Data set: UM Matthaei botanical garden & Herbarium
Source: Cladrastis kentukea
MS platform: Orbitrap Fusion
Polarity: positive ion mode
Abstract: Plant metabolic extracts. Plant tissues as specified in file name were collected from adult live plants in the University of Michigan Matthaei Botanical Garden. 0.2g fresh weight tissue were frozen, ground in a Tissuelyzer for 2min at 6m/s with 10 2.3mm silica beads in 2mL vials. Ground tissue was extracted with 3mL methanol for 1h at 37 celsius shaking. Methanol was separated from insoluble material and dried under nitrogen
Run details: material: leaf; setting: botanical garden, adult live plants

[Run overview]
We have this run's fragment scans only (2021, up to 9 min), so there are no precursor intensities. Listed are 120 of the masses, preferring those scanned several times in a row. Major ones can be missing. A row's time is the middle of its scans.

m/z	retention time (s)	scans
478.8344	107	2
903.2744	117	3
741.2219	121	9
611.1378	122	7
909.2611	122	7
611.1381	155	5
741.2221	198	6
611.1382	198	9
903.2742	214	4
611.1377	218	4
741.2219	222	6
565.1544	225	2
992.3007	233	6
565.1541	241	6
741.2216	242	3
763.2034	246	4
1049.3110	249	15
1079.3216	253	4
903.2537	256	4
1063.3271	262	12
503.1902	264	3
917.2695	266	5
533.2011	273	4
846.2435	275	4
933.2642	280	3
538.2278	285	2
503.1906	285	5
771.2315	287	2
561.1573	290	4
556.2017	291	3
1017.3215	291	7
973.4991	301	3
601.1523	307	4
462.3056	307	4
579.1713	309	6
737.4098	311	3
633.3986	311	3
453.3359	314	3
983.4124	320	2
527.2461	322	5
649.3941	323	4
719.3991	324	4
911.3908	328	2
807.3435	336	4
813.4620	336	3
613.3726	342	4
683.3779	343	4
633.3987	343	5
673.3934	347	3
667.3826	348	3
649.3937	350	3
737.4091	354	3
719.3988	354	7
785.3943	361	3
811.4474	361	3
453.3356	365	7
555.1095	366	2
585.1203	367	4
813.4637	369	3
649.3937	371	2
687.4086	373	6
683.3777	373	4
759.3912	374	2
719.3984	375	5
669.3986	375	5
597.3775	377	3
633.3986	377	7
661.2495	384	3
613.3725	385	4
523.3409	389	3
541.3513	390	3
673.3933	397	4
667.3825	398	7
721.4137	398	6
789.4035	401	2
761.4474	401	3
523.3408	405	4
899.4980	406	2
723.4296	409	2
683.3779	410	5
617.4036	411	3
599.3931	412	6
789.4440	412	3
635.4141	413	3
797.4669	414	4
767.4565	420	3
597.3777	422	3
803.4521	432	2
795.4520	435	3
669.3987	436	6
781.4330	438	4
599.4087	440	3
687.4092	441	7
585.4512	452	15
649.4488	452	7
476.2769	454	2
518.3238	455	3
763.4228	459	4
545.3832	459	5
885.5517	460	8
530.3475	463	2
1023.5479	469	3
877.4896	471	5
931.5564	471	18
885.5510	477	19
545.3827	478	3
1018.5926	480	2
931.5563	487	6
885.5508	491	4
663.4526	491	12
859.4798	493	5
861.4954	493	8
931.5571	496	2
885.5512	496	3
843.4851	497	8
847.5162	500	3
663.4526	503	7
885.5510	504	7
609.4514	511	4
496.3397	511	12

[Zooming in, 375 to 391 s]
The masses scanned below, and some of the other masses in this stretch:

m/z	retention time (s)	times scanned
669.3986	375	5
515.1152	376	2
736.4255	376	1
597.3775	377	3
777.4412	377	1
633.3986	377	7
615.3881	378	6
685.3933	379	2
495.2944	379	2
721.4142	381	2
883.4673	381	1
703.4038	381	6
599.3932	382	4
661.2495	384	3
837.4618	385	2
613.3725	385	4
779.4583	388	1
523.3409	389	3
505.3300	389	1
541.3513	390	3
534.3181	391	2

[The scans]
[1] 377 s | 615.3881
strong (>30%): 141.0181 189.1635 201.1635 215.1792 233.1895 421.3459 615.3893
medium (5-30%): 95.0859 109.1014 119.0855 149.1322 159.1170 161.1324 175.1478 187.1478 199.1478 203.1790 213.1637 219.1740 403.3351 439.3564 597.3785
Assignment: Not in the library, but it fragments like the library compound (CC(=O)OCC1(C)C(OC(C)=O)CCC2(C)CC3CCC4=C(CC(=O)C5C4(C)CCC(OC(C)=O)C5(C)C)CC3(C)CC21) offset by +15.9949 = +O. 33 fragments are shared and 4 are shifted. Likely C36H54O8, observed as [M+H]+. Likely change: an extra oxygen (hydroxylated or oxidized form). The scaffold is a hypothesis.
Assigned peaks:
- 95.0859 C7H11+
- 109.1014 C8H13+
- 119.0855 C9H11+
- 141.0181 C6H5O4+
- 149.1322 C11H17+
- 159.1170 C12H15+
- 161.1324 C12H17+
- 175.1478 C13H19+
- 187.1478 C14H19+
- 189.1635 C14H21+
- 199.1478 C15H19+
- 201.1635 C15H21+
- 203.1790 C15H23+
- 213.1637 C16H21+
- 215.1792 C16H23+
- 219.1740 C15H23O+
- 233.1895 C16H25O+
- 421.3459 C30H45O+
- 439.3564 C30H47O2+
- 597.3785 C36H53O7+ loss of H2O
- 615.3893 precursor

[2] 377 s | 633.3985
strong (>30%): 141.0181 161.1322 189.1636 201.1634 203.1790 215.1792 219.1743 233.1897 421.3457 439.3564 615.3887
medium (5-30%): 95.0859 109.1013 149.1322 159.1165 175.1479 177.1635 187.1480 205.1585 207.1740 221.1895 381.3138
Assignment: The ion is C36H57O9+. Estimated probability 1.00.
Assigned peaks:
- 95.0859 C7H11+
- 109.1013 C8H13+
- 141.0181 C6H5O4+
- 149.1322 C11H17+
- 159.1165 C12H15+
- 161.1322 C12H17+
- 175.1479 C13H19+
- 177.1635 C13H21+
- 187.1480 C14H19+
- 189.1636 C14H21+
- 201.1634 C15H21+
- 203.1790 C15H23+
- 205.1585 C14H21O+
- 207.1740 C14H23O+
- 215.1792 C16H23+
- 219.1743 C15H23O+
- 221.1895 C15H25O+
- 233.1897 C16H25O+
- 381.3138 C27H41O+
- 421.3457 C30H45O+
- 439.3564 C30H47O2+
- 615.3887 C36H55O8+ loss of H2O

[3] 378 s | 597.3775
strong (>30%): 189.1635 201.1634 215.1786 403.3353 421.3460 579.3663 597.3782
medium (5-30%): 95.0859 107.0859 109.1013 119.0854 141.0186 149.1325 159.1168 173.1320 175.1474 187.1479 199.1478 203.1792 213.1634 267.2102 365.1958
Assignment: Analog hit: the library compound | CC(=O)OCC1(C)C(OC(C)=O)CCC2(C)CC3CCC4=C(CC(=O)C5C4(C)CCC(OC(C)=O)C5(C)C)CC3(C)CC21 | [M+H]+ | delta -2.0157 | -H2. (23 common, 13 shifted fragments) Ion C36H53O7+, neutral C36H52O7. Likely change: two fewer hydrogens (one more ring or double bond). Treat the relationship as a lead only.
Assigned peaks:
- 95.0859 C7H11+
- 107.0859 C8H11+
- 109.1013 C8H13+
- 119.0854 C9H11+
- 141.0186 C6H5O4+
- 149.1325 C11H17+
- 159.1168 C12H15+
- 173.1320 C13H17+
- 175.1474 C13H19+
- 187.1479 C14H19+
- 189.1635 C14H21+
- 199.1478 C15H19+
- 201.1634 C15H21+
- 203.1792 C15H23+
- 213.1634 C16H21+
- 215.1786 C16H23+
- 403.3353 C30H43+
- 421.3460 C30H45O+
- 579.3663 C36H51O6+ loss of H2O
- 597.3782 precursor

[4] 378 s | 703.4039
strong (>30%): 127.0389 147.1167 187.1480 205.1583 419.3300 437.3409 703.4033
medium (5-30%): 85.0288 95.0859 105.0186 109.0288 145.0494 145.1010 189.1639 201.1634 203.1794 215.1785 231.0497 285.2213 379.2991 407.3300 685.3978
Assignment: Tentative composition C39H59O11+. Estimated probability 0.81.
Assigned peaks:
- 85.0288 C4H5O2+
- 95.0859 C7H11+
- 105.0186 C3H5O4+
- 109.0288 C6H5O2+
- 127.0389 C6H7O3+
- 145.0494 C6H9O4+
- 145.1010 C11H13+
- 147.1167 C11H15+
- 187.1480 C14H19+
- 189.1639 C14H21+
- 201.1634 C15H21+
- 203.1794 C15H23+
- 205.1583 C14H21O+
- 215.1785 C16H23+
- 231.0497 C9H11O7+
- 285.2213 C20H29O+
- 379.2991 C27H39O+
- 407.3300 C29H43O+
- 419.3300 C30H43O+
- 437.3409 C30H45O2+
- 703.4033 precursor

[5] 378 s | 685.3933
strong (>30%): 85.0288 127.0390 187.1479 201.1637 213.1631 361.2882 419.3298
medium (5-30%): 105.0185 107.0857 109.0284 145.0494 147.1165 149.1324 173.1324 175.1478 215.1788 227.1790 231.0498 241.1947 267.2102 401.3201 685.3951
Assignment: Ranked ion formulas (unconfirmed): C39H57O10+, score 0.82. If right, neutral C39H56O10, [M+H]+. If C39H57O10+: fragments: 419.3298 C30H43O+, 401.3201 C30H41+, 361.2882 C27H37+, 267.2102 C20H27+, 241.1947 C18H25+, 231.0498 C9H11O7+, 227.1790 C17H23+, 215.1788 C16H23+, 213.1631 C16H21+, 201.1637 C15H21+, 187.1479 C14H19+, 175.1478 C13H19+, 173.1324 C13H17+, 149.1324 C11H17+, 147.1165 C11H15+, 145.0494 C6H9O4+, 127.0390 C6H7O3+, 109.0284 C6H5O2+, 107.0857 C8H11+, 105.0185 C3H5O4+, 85.0288 C4H5O2+. Losses from the precursor: C12H20O10 to 361.2882.

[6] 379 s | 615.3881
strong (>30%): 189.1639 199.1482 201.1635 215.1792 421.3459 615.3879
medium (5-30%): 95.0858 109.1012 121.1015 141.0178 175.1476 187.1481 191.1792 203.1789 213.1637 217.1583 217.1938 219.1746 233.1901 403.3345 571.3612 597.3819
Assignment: Level 3: related to the [M+H]+ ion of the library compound, CC(=O)OCC1(C)C(OC(C)=O)CCC2(C)CC3CCC4=C(CC(=O)C5C4(C)CCC(OC(C)=O)C5(C)C)CC3(C)CC21, with +O (+15.9949 Da). (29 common, 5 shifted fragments) That gives C36H54O8 ([M+H]+). Treat the relationship as a lead only.
Assigned peaks:
- 95.0858 C7H11+
- 109.1012 C8H13+
- 141.0178 C6H5O4+
- 175.1476 C13H19+
- 187.1481 C14H19+
- 189.1639 C14H21+
- 191.1792 C14H23+
- 199.1482 C15H19+
- 201.1635 C15H21+
- 203.1789 C15H23+
- 213.1637 C16H21+
- 215.1792 C16H23+
- 217.1583 C15H21O+
- 219.1746 C15H23O+
- 233.1901 C16H25O+
- 421.3459 C30H45O+
- 615.3879 precursor

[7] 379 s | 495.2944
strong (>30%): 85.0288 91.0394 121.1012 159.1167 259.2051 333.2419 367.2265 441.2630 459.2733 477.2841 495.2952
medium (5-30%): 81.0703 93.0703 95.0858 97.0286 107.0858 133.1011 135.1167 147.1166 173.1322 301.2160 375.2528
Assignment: Tentative composition C27H43O8+. Estimated probability 0.81.
Assigned peaks:
- 81.0703 C6H9+
- 85.0288 C4H5O2+
- 91.0394 C3H7O3+
- 93.0703 C7H9+
- 95.0858 C7H11+
- 97.0286 C5H5O2+
- 107.0858 C8H11+
- 133.1011 C10H13+
- 135.1167 C10H15+
- 147.1166 C11H15+
- 159.1167 C12H15+
- 173.1322 C13H17+
- 259.2051 C18H27O+
- 301.2160 C20H29O2+
- 333.2419 C21H33O3+
- 367.2265 C24H31O3+
- 375.2528 C23H35O4+
- 441.2630 C27H37O5+ loss of 3 H2O
- 459.2733 C27H39O6+ loss of 2 H2O
- 477.2841 C27H41O7+ loss of H2O
- 495.2952 precursor

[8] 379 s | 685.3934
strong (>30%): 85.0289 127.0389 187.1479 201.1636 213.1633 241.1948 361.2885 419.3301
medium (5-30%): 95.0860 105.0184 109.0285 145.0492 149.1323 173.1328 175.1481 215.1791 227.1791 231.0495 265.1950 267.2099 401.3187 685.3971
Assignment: Ranked ion formulas (unconfirmed): C39H57O10+, score 0.67. If right, neutral C39H56O10, [M+H]+. If C39H57O10+: assigned ions: 419.3301 C30H43O+, 401.3187 C30H41+, 361.2885 C27H37+, 267.2099 C20H27+, 265.1950 C20H25+, 241.1948 C18H25+, 231.0495 C9H11O7+, 227.1791 C17H23+, 215.1791 C16H23+, 213.1633 C16H21+, 201.1636 C15H21+, 187.1479 C14H19+, 175.1481 C13H19+, 173.1328 C13H17+, 149.1323 C11H17+, 145.0492 C6H9O4+, 127.0389 C6H7O3+, 109.0285 C6H5O2+, 105.0184 C3H5O4+, 95.0860 C7H11+, 85.0289 C4H5O2+. Losses from the precursor: C12H20O10 to 361.2885.

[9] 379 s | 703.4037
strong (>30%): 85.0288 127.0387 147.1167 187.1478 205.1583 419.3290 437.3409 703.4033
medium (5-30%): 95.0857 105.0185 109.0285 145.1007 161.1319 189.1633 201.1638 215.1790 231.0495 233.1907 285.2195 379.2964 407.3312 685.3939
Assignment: Tentative composition C39H59O11+. Estimated probability 0.81.
Assigned peaks:
- 85.0288 C4H5O2+
- 95.0857 C7H11+
- 105.0185 C3H5O4+
- 109.0285 C6H5O2+
- 127.0387 C6H7O3+
- 145.1007 C11H13+
- 147.1167 C11H15+
- 161.1319 C12H17+
- 187.1478 C14H19+
- 189.1633 C14H21+
- 201.1638 C15H21+
- 205.1583 C14H21O+
- 215.1790 C16H23+
- 231.0495 C9H11O7+
- 233.1907 C16H25O+
- 407.3312 C29H43O+
- 419.3290 C30H43O+
- 437.3409 C30H45O2+
- 685.3939 C39H57O10+ loss of H2O
- 703.4033 precursor

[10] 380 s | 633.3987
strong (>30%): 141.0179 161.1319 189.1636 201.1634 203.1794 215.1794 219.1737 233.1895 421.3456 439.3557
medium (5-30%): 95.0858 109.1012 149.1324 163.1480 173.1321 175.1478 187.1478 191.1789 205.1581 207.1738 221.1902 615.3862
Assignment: The ion is C36H57O9+. Estimated probability 1.00.
Assigned peaks:
- 95.0858 C7H11+
- 109.1012 C8H13+
- 141.0179 C6H5O4+
- 149.1324 C11H17+
- 161.1319 C12H17+
- 163.1480 C12H19+
- 173.1321 C13H17+
- 175.1478 C13H19+
- 187.1478 C14H19+
- 189.1636 C14H21+
- 191.1789 C14H23+
- 201.1634 C15H21+
- 203.1794 C15H23+
- 205.1581 C14H21O+
- 207.1738 C14H23O+
- 215.1794 C16H23+
- 219.1737 C15H23O+
- 221.1902 C15H25O+
- 233.1895 C16H25O+
- 421.3456 C30H45O+
- 439.3557 C30H47O2+
- 615.3862 C36H55O8+ loss of H2O

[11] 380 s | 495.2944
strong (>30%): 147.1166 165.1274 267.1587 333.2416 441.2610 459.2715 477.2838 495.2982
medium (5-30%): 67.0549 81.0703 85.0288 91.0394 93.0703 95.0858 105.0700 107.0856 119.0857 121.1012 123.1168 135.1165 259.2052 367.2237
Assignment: Losses from the precursor: H2O to 477.2838, C6H10O5 to 333.2416. Small ions: 165.1274 C11H17O+, 147.1166 C11H15+, 135.1165 C10H15+, 123.1168 C9H15+, 119.0857 C9H11+, 107.0856 C8H11+, 105.0700 C8H9+, 95.0858 C7H11+, 93.0703 C7H9+, 91.0394 C3H7O3+, 85.0288 C4H5O2+, 81.0703 C6H9+.

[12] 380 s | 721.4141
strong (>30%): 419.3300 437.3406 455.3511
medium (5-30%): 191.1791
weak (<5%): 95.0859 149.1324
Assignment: Ion C39H61O12+, likely [M+H]+ of C39H60O12; structure open. Estimated probability 0.88. Likely class: Prenol lipids.
Assigned peaks:
- 191.1791 C14H23+
- 419.3300 C30H43O+
- 437.3406 C30H45O2+
- 455.3511 C30H47O3+

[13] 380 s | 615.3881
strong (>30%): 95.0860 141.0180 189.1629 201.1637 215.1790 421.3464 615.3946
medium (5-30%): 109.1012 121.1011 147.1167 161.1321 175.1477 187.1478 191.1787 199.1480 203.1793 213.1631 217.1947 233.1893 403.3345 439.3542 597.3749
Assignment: The ion is C36H55O8+. Estimated probability 1.00.
Assigned peaks:
- 95.0860 C7H11+
- 109.1012 C8H13+
- 141.0180 C6H5O4+
- 147.1167 C11H15+
- 161.1321 C12H17+
- 175.1477 C13H19+
- 187.1478 C14H19+
- 189.1629 C14H21+
- 191.1787 C14H23+
- 199.1480 C15H19+
- 201.1637 C15H21+
- 203.1793 C15H23+
- 213.1631 C16H21+
- 215.1790 C16H23+
- 217.1947 C16H25+
- 233.1893 C16H25O+
- 403.3345 C30H43+
- 421.3464 C30H45O+
- 615.3946 precursor

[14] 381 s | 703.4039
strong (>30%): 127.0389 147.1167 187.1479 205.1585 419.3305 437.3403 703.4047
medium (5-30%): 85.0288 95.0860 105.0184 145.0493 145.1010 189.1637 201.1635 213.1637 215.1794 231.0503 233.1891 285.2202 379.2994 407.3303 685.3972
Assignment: Tentative composition C39H59O11+. Estimated probability 0.81.
Assigned peaks:
- 85.0288 C4H5O2+
- 95.0860 C7H11+
- 105.0184 C3H5O4+
- 127.0389 C6H7O3+
- 145.0493 C6H9O4+
- 145.1010 C11H13+
- 147.1167 C11H15+
- 187.1479 C14H19+
- 189.1637 C14H21+
- 201.1635 C15H21+
- 205.1585 C14H21O+
- 213.1637 C16H21+
- 215.1794 C16H23+
- 231.0503 C9H11O7+
- 233.1891 C16H25O+
- 285.2202 C20H29O+
- 379.2994 C27H39O+
- 407.3303 C29H43O+
- 419.3305 C30H43O+
- 437.3403 C30H45O2+
- 685.3972 C39H57O10+ loss of H2O
- 703.4047 precursor

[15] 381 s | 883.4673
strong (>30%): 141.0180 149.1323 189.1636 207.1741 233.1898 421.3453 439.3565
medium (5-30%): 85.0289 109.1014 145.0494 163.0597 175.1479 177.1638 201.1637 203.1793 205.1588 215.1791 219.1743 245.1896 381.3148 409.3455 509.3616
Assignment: Ion C45H71O17+, likely [M+H]+ of C45H70O17; structure open. Estimated probability 0.70.
Assigned peaks:
- 85.0289 C4H5O2+
- 109.1014 C8H13+
- 141.0180 C6H5O4+
- 145.0494 C6H9O4+
- 149.1323 C11H17+
- 163.0597 C6H11O5+
- 175.1479 C13H19+
- 177.1638 C13H21+
- 189.1636 C14H21+
- 201.1637 C15H21+
- 203.1793 C15H23+
- 205.1588 C14H21O+
- 207.1741 C14H23O+
- 215.1791 C16H23+
- 219.1743 C15H23O+
- 233.1898 C16H25O+
- 245.1896 C17H25O+
- 381.3148 C27H41O+
- 409.3455 C29H45O+
- 421.3453 C30H45O+
- 439.3565 C30H47O2+
- 509.3616 C33H49O4+

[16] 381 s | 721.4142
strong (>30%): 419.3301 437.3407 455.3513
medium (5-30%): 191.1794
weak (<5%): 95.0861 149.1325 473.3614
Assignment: Ion C39H61O12+, likely [M+H]+ of C39H60O12; structure open. Estimated probability 0.88. Likely class: Prenol lipids.
Assigned peaks:
- 191.1794 C14H23+
- 419.3301 C30H43O+
- 437.3407 C30H45O2+
- 455.3513 C30H47O3+

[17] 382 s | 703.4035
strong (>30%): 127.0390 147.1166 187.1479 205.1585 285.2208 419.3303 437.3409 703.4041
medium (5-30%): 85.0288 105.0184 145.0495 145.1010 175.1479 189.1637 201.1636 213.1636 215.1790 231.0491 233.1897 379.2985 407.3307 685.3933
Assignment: Tentative composition C39H59O11+. Estimated probability 0.81.
Assigned peaks:
- 85.0288 C4H5O2+
- 105.0184 C3H5O4+
- 127.0390 C6H7O3+
- 145.0495 C6H9O4+
- 145.1010 C11H13+
- 147.1166 C11H15+
- 175.1479 C13H19+
- 187.1479 C14H19+
- 189.1637 C14H21+
- 201.1636 C15H21+
- 205.1585 C14H21O+
- 213.1636 C16H21+
- 215.1790 C16H23+
- 231.0491 C9H11O7+
- 233.1897 C16H25O+
- 285.2208 C20H29O+
- 379.2985 C27H39O+
- 407.3307 C29H43O+
- 419.3303 C30H43O+
- 437.3409 C30H45O2+
- 685.3933 C39H57O10+ loss of H2O
- 703.4041 precursor

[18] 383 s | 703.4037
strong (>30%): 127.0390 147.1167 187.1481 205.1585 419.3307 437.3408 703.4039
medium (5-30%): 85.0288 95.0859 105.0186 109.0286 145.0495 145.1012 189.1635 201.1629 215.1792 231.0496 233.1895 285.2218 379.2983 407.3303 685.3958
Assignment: Tentative composition C39H59O11+. Estimated probability 0.81.
Assigned peaks:
- 85.0288 C4H5O2+
- 95.0859 C7H11+
- 105.0186 C3H5O4+
- 109.0286 C6H5O2+
- 127.0390 C6H7O3+
- 145.0495 C6H9O4+
- 145.1012 C11H13+
- 147.1167 C11H15+
- 187.1481 C14H19+
- 189.1635 C14H21+
- 201.1629 C15H21+
- 205.1585 C14H21O+
- 215.1792 C16H23+
- 231.0496 C9H11O7+
- 233.1895 C16H25O+
- 285.2218 C20H29O+
- 379.2983 C27H39O+
- 407.3303 C29H43O+
- 419.3307 C30H43O+
- 437.3408 C30H45O2+
- 685.3958 C39H57O10+ loss of H2O
- 703.4039 precursor

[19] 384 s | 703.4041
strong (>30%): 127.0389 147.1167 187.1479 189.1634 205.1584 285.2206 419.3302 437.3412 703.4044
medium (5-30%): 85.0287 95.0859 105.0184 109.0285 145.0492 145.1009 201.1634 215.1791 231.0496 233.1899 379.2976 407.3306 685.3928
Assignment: Tentative composition C39H59O11+. Estimated probability 0.81.
Assigned peaks:
- 85.0287 C4H5O2+
- 95.0859 C7H11+
- 105.0184 C3H5O4+
- 109.0285 C6H5O2+
- 127.0389 C6H7O3+
- 145.0492 C6H9O4+
- 145.1009 C11H13+
- 147.1167 C11H15+
- 187.1479 C14H19+
- 189.1634 C14H21+
- 201.1634 C15H21+
- 205.1584 C14H21O+
- 215.1791 C16H23+
- 231.0496 C9H11O7+
- 233.1899 C16H25O+
- 285.2206 C20H29O+
- 407.3306 C29H43O+
- 419.3302 C30H43O+
- 437.3412 C30H45O2+
- 685.3928 C39H57O10+ loss of H2O
- 703.4044 precursor

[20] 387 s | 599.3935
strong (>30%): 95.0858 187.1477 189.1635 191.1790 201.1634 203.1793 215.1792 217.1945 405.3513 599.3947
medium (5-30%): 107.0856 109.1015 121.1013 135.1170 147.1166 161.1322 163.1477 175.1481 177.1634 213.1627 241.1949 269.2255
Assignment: The ion is C36H55O7+. Estimated probability 1.00.
Assigned peaks:
- 95.0858 C7H11+
- 107.0856 C8H11+
- 109.1015 C8H13+
- 135.1170 C10H15+
- 147.1166 C11H15+
- 161.1322 C12H17+
- 163.1477 C12H19+
- 175.1481 C13H19+
- 177.1634 C13H21+
- 187.1477 C14H19+
- 189.1635 C14H21+
- 191.1790 C14H23+
- 201.1634 C15H21+
- 203.1793 C15H23+
- 213.1627 C16H21+
- 215.1792 C16H23+
- 217.1945 C16H25+
- 241.1949 C18H25+
- 269.2255 C20H29+
- 405.3513 C30H45+
- 599.3947 precursor

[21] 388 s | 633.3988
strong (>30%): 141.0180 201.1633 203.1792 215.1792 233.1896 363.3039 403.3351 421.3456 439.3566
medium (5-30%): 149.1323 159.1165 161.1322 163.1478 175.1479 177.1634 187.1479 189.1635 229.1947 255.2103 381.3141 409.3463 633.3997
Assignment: The ion is C36H57O9+. Estimated probability 1.00.
Assigned peaks:
- 141.0180 C6H5O4+
- 149.1323 C11H17+
- 159.1165 C12H15+
- 161.1322 C12H17+
- 163.1478 C12H19+
- 175.1479 C13H19+
- 177.1634 C13H21+
- 187.1479 C14H19+
- 189.1635 C14H21+
- 201.1633 C15H21+
- 203.1792 C15H23+
- 215.1792 C16H23+
- 229.1947 C17H25+
- 233.1896 C16H25O+
- 255.2103 C19H27+
- 363.3039 C27H39+
- 381.3141 C27H41O+
- 403.3351 C30H43+
- 409.3463 C29H45O+
- 421.3456 C30H45O+
- 439.3566 C30H47O2+
- 633.3997 precursor

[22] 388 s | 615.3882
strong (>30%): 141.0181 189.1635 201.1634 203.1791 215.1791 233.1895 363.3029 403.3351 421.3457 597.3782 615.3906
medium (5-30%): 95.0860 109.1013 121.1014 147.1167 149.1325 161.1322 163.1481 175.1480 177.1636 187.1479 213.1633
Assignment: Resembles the [M+H]+ spectrum of a known compound (CC(=O)OCC1(C)C(OC(C)=O)CCC2(C)CC3CCC4=C(CC(=O)C5C4(C)CCC(OC(C)=O)C5(C)C)CC3(C)CC21, m/z 599.3942); the precursor differs by +O. 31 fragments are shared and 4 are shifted. So [M+H]+ of C36H54O8. The formula is firmer than the structure.
Assigned peaks:
- 95.0860 C7H11+
- 109.1013 C8H13+
- 141.0181 C6H5O4+
- 147.1167 C11H15+
- 149.1325 C11H17+
- 161.1322 C12H17+
- 163.1481 C12H19+
- 175.1480 C13H19+
- 177.1636 C13H21+
- 187.1479 C14H19+
- 189.1635 C14H21+
- 201.1634 C15H21+
- 203.1791 C15H23+
- 213.1633 C16H21+
- 215.1791 C16H23+
- 233.1895 C16H25O+
- 421.3457 C30H45O+
- 597.3782 C36H53O7+ loss of H2O
- 615.3906 precursor

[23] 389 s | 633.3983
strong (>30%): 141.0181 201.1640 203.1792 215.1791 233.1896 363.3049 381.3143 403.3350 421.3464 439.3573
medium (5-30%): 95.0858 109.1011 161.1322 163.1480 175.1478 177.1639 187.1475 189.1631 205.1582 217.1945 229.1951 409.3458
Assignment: The ion is C36H57O9+. Estimated probability 1.00.
Assigned peaks:
- 95.0858 C7H11+
- 109.1011 C8H13+
- 141.0181 C6H5O4+
- 161.1322 C12H17+
- 163.1480 C12H19+
- 175.1478 C13H19+
- 177.1639 C13H21+
- 187.1475 C14H19+
- 189.1631 C14H21+
- 201.1640 C15H21+
- 203.1792 C15H23+
- 205.1582 C14H21O+
- 215.1791 C16H23+
- 217.1945 C16H25+
- 229.1951 C17H25+
- 233.1896 C16H25O+
- 363.3049 C27H39+
- 381.3143 C27H41O+
- 403.3350 C30H43+
- 409.3458 C29H45O+
- 421.3464 C30H45O+
- 439.3573 C30H47O2+

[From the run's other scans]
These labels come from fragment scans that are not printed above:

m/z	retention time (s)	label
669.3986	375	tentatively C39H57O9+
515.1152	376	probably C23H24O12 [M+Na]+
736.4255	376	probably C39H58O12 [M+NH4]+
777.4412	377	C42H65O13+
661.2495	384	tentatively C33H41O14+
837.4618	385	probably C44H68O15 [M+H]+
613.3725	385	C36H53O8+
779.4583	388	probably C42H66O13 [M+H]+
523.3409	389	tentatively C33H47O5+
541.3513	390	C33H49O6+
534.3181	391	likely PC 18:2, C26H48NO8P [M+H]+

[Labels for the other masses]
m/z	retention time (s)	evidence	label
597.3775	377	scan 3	probably C36H52O7 [M+H]+
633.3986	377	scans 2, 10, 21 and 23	C36H57O9+
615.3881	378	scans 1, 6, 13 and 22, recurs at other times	probably C36H54O8 [M+H]+ (perhaps background, or a peak's tail)
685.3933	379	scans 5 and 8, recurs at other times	unknown (perhaps background, or a peak's tail)
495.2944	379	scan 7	tentatively C27H43O8+
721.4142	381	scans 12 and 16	probably C39H60O12 [M+H]+
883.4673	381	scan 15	probably C45H70O17 [M+H]+
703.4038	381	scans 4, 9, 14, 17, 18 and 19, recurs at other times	tentatively C39H59O11+ (perhaps background, or a peak's tail)
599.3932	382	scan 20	C36H55O7+
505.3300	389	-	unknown